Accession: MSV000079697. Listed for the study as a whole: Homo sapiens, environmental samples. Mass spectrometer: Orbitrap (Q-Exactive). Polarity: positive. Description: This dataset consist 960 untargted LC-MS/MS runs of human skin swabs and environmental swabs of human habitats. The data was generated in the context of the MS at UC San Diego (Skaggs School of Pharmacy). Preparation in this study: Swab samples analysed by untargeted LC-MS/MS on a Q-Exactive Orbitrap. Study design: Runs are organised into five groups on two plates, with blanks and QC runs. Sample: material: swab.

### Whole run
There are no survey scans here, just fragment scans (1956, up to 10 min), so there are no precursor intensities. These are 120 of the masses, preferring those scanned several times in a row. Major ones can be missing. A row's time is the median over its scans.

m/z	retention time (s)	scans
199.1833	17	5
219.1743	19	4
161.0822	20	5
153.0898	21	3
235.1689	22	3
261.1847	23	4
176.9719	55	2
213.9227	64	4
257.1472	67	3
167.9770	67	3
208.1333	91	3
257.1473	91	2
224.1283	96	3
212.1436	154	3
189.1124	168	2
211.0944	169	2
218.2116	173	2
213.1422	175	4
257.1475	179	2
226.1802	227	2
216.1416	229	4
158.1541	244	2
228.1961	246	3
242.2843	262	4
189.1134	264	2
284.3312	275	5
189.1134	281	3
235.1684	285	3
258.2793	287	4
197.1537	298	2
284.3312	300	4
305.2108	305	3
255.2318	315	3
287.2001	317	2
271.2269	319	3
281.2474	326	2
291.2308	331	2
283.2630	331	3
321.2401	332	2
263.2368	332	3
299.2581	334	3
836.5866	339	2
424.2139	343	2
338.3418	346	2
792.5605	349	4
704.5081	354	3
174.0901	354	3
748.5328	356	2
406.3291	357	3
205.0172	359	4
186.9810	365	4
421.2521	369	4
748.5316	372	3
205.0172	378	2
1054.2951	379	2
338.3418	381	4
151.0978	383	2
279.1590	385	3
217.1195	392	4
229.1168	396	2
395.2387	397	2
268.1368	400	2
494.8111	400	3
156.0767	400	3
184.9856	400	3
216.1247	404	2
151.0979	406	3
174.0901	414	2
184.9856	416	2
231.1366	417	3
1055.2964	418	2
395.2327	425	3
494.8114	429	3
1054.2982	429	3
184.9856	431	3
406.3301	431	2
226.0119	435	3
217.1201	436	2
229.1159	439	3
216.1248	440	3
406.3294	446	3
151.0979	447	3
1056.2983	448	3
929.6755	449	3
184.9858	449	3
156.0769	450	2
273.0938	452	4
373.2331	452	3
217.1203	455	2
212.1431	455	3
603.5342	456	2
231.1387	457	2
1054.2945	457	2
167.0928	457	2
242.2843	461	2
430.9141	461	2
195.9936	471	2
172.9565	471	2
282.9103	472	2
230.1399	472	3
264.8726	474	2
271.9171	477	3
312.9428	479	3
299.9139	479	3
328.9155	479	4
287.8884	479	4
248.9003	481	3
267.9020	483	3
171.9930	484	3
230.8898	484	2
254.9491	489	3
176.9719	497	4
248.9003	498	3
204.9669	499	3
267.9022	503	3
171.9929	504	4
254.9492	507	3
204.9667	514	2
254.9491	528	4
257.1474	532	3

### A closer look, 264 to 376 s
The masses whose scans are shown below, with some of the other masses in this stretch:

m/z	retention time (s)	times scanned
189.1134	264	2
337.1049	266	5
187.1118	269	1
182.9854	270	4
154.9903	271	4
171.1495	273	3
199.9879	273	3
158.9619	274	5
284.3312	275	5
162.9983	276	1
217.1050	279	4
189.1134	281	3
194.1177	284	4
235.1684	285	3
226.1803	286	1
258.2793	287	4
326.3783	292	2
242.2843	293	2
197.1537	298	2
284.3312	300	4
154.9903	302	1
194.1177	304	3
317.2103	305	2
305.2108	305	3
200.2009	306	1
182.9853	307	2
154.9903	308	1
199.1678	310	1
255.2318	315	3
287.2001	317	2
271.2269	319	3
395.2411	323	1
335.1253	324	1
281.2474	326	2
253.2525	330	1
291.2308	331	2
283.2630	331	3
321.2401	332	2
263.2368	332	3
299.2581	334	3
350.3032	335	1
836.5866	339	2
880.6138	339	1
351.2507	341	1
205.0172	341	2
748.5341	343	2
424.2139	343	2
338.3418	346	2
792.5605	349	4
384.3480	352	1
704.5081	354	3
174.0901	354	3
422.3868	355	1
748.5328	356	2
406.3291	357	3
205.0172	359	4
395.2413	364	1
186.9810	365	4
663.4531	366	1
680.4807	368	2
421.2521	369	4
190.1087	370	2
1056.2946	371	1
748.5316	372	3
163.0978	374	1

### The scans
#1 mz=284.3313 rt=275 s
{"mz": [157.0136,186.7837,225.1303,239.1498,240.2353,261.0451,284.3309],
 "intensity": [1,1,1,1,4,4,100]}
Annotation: Tentative composition C19H42N+. This scan alone may not settle the call.

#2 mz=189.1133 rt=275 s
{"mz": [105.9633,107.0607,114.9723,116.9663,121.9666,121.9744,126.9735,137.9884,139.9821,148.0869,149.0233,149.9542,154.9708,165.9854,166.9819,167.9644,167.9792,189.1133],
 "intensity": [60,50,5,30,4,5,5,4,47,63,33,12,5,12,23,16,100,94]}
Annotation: Tentative composition C10H13N4+. May be an in-source fragment. Some main peaks are unassigned, so the spectrum may be mixed.

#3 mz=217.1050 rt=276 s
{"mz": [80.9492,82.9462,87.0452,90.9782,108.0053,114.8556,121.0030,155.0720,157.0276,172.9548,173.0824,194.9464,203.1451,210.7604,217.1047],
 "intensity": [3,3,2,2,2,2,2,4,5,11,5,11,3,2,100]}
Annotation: Likely inorganic or metal-containing ion.

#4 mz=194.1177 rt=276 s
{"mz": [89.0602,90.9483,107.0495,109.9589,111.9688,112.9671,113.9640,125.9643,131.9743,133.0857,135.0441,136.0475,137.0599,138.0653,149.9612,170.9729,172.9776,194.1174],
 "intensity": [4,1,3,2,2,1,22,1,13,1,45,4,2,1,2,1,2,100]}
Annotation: Tentative composition C11H16NO2+.
Peaks:
- 107.0495 C7H7O+
- 135.0441 C8H7O2+
- 137.0599 C8H9O2+
- 194.1174 C11H16NO2+ precursor
Structure candidates for C11H16NO2 [M]+, most likely first:
- 0.12 (4-carboxyphenyl)methyl-trimethylazanium, C[N+](C)(C)Cc1ccc(C(=O)O)cc1
- 0.88 something else

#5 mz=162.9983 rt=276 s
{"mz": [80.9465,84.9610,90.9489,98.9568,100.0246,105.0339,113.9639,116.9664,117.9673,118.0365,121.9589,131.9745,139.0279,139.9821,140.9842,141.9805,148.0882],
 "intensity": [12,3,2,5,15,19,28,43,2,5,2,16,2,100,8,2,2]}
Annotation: Likely inorganic or metal-containing ion.

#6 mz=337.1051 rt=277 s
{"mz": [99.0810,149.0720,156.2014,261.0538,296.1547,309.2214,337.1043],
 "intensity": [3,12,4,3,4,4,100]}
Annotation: Ion formula C18H18NaO5+; adduct and structure open. Another ion of the same compound would help confirm this.

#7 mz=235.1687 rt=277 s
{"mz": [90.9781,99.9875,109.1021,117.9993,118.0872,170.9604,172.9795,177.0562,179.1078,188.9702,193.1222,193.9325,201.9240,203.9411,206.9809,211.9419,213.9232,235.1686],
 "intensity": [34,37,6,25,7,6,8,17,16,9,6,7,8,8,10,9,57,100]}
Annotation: Ion formula C15H23O2+; adduct and structure open. This scan alone may not settle the call. Some main peaks are unassigned, so the spectrum may be mixed.

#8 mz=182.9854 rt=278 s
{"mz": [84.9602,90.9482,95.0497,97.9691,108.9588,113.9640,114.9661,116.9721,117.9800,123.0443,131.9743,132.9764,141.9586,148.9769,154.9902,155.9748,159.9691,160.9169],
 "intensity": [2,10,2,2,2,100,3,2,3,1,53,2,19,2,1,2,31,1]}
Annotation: Likely inorganic or metal-containing ion.

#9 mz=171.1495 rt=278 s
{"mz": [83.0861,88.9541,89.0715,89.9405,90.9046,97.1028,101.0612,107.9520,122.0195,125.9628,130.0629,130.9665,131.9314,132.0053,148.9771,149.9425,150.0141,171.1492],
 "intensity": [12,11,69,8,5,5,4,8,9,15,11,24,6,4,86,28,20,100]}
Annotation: Ion formula C9H19N2O+; adduct and structure open. This scan alone may not settle the call. Some main peaks are unassigned, so the spectrum may be mixed.

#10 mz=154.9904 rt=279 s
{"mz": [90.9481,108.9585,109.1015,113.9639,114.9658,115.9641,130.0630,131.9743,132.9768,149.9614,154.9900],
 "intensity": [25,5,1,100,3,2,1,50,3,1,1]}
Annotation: Likely inorganic or metal-containing ion.

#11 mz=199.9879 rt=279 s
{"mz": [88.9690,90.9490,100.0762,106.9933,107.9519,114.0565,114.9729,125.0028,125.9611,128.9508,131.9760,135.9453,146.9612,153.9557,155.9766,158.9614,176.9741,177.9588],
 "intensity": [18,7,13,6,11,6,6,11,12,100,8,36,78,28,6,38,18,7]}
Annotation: Likely inorganic or metal-containing ion.

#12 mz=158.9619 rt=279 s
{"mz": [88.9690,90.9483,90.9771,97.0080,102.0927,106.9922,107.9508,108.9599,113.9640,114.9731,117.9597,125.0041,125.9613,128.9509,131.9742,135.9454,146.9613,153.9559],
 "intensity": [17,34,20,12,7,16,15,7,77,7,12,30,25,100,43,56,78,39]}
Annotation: Likely salt cluster ion.

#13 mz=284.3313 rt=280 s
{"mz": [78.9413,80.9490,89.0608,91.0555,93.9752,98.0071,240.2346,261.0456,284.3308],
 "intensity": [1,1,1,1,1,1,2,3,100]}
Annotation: Tentative composition C19H42N+. This scan alone may not settle the call.

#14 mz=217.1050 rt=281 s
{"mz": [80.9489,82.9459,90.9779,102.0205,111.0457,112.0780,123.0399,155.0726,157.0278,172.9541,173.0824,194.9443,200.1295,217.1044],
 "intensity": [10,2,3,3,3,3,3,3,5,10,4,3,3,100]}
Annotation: Likely inorganic or metal-containing ion.

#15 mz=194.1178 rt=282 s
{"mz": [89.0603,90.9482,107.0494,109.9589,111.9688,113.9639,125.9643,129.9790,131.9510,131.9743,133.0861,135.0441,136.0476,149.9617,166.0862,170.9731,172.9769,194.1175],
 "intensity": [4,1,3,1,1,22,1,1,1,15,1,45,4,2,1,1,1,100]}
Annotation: Tentative composition C11H16NO2+.
Peaks:
- 107.0494 C7H7O+
- 135.0441 C8H7O2+
- 194.1175 C11H16NO2+ precursor
Structure candidates for C11H16NO2 [M]+, most likely first:
- 0.12 (4-carboxyphenyl)methyl-trimethylazanium, C[N+](C)(C)Cc1ccc(C(=O)O)cc1
- 0.88 something else

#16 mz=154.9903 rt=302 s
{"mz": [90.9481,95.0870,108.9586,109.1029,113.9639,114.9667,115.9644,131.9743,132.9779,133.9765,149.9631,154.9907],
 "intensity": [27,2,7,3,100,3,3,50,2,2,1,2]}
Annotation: Likely inorganic or metal-containing ion.

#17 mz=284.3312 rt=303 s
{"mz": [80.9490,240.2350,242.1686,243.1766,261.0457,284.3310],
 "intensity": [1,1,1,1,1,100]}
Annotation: Tentative composition C19H42N+. This scan alone may not settle the call.

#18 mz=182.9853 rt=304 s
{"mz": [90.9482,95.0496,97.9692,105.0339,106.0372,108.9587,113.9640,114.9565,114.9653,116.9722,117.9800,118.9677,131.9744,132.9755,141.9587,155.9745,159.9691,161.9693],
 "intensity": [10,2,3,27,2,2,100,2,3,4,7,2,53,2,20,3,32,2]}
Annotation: Likely inorganic or metal-containing ion.

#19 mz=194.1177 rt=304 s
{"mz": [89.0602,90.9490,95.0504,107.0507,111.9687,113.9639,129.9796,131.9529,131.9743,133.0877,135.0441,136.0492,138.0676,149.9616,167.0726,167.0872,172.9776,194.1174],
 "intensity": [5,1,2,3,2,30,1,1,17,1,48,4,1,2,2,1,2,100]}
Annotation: Ion C11H16NO2+, likely [M]+ of C11H16NO2; structure open.
Peaks:
- 135.0441 C8H7O2+
- 194.1174 C11H16NO2+ precursor
Structure candidates for C11H16NO2 [M]+, most likely first:
- 0.59 (4-carboxyphenyl)methyl-trimethylazanium, C[N+](C)(C)Cc1ccc(C(=O)O)cc1
- 0.41 something else

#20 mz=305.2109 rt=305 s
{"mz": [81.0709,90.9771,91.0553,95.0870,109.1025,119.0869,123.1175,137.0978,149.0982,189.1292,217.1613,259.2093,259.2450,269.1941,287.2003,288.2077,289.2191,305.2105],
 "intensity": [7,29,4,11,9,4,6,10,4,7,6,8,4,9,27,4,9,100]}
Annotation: Ion C19H29O3+, likely [M+H]+ of C19H28O3; structure open.

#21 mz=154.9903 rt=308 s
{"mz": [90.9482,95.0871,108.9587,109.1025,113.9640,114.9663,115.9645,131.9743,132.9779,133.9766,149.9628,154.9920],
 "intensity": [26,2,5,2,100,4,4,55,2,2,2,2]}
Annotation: Likely inorganic or metal-containing ion.

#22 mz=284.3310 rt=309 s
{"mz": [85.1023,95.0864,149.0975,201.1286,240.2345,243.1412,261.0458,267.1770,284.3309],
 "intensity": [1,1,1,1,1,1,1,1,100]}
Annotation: Tentative composition C19H42N+. This scan alone may not settle the call.

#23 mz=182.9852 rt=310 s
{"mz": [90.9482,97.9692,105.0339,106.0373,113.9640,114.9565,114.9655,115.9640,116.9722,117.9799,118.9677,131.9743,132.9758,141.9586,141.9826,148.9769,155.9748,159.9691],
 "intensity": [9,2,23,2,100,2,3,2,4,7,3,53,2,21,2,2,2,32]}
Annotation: Likely inorganic or metal-containing ion.

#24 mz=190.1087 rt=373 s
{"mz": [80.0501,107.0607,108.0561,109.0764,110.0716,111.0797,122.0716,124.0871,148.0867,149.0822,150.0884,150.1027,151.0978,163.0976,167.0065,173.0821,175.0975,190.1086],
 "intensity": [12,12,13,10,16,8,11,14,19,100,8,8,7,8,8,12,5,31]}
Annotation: Ion formula C9H12N5+; adduct and structure open.
Peaks:
- 80.0501 C5H6N+
- 107.0607 C6H7N2+
- 108.0561 C5H6N3+
- 109.0764 C6H9N2+
- 110.0716 C5H8N3+
- 122.0716 C6H8N3+
- 124.0871 C6H10N3+
- 148.0867 C8H10N3+
- 149.0822 C7H9N4+
- 150.1027 C8H12N3+
- 151.0978 C7H11N4+
- 163.0976 C8H11N4+
- 173.0821 C9H9N4+
- 190.1086 C9H12N5+ precursor

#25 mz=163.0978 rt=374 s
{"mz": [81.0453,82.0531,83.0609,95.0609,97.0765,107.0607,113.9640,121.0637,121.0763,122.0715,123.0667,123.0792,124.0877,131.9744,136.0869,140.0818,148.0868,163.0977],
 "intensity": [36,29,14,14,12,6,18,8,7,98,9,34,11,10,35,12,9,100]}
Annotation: Ion formula C8H11N4+; adduct and structure open.
Peaks:
- 81.0453 C4H5N2+
- 83.0609 C4H7N2+
- 95.0609 C5H7N2+
- 97.0765 C5H9N2+
- 107.0607 C6H7N2+
- 121.0763 C7H9N2+
- 122.0715 C6H8N3+
- 123.0667 C5H7N4+
- 123.0792 C6H9N3+•
- 124.0877 C6H10N3+
- 136.0869 C7H10N3+
- 163.0977 C8H11N4+ precursor

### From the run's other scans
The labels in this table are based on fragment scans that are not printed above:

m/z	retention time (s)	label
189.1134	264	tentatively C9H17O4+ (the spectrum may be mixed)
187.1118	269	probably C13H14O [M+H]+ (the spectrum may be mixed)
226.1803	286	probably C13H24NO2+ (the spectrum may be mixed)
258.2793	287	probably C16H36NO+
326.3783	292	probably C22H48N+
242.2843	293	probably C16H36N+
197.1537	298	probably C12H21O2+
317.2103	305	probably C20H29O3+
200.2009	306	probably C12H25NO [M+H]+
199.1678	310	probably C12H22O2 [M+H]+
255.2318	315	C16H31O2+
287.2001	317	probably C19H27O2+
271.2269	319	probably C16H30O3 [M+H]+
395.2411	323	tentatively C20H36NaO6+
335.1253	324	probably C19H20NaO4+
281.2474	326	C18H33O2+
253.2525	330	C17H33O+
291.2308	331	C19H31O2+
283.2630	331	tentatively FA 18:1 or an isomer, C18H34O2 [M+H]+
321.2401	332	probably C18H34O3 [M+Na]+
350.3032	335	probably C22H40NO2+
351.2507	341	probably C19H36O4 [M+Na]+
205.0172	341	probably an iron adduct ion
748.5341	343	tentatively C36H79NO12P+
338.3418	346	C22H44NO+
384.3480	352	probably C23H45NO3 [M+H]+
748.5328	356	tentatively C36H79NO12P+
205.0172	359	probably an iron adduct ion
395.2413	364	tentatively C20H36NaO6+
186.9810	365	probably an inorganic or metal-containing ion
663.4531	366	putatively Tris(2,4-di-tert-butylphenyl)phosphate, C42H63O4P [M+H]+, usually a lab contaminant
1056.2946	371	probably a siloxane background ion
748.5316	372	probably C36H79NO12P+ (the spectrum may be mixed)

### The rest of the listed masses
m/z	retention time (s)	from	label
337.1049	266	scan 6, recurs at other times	probably C18H18NaO5+ (perhaps background, or a peak's tail)
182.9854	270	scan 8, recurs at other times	probably an inorganic or metal-containing ion (perhaps background, or a peak's tail)
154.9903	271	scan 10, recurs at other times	probably an inorganic or metal-containing ion (perhaps background, or a peak's tail)
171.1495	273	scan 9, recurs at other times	probably C9H19N2O+ (the spectrum may be mixed) (perhaps background, or a peak's tail)
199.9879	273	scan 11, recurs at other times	probably an inorganic or metal-containing ion (perhaps background, or a peak's tail)
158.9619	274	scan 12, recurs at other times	probably a salt cluster ion (perhaps background, or a peak's tail)
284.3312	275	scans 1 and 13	tentatively C19H42N+
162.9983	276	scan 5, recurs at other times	probably an inorganic or metal-containing ion (perhaps background, or a peak's tail)
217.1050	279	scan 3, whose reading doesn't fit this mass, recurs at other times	unassigned (perhaps background, or a peak's tail)
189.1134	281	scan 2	tentatively C10H13N4+ (the spectrum may be mixed)
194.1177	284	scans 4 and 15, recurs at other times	tentatively C11H16NO2+ (perhaps background, or a peak's tail)
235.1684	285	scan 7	probably C15H23O2+ (the spectrum may be mixed)
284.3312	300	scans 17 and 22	tentatively C19H42N+
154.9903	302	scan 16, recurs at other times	probably an inorganic or metal-containing ion (perhaps background, or a peak's tail)
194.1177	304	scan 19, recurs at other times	probably C11H16NO2 [M]+ (perhaps background, or a peak's tail)
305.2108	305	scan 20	probably C19H28O3 [M+H]+
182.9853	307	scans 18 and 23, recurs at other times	probably an inorganic or metal-containing ion (perhaps background, or a peak's tail)
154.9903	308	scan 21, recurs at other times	probably an inorganic or metal-containing ion (perhaps background, or a peak's tail)
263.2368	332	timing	probably [M+H-2H2O]+ of the molecule that gives 321.2401 (C18H34O3)
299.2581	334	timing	probably [M+H]+ of the molecule that gives 321.2401 (C18H34O3)
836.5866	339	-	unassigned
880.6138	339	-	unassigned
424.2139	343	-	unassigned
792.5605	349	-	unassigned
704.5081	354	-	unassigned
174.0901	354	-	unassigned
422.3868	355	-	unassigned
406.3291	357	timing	probably [M+Na]+ of the molecule that gives 384.3480 (C23H45NO3)
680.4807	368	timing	probably [M+NH4]+ of the molecule that gives 663.4531 (putatively Tris(2,4-di-tert-butylphenyl)phosphate), usually a lab contaminant
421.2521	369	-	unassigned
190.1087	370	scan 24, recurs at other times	C9H12N5+ (perhaps background, or a peak's tail)
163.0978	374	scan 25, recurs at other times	C8H11N4+ (perhaps background, or a peak's tail)

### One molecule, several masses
- At 332 s, 3 masses probably come from one molecule, C18H34O3: 321.2401 [M+Na]+, 299.2581 [M+H]+ and 263.2368 [M+H-2H2O]+.
- At 352 s, 2 masses probably come from one molecule, C23H45NO3: 384.3480 [M+H]+ and 406.3291 [M+Na]+.
- At 366 s, 2 masses probably come from one molecule, putatively Tris(2,4-di-tert-butylphenyl)phosphate (C42H63O4P), usually a lab contaminant: 663.4531 [M+H]+ and 680.4807 [M+NH4]+.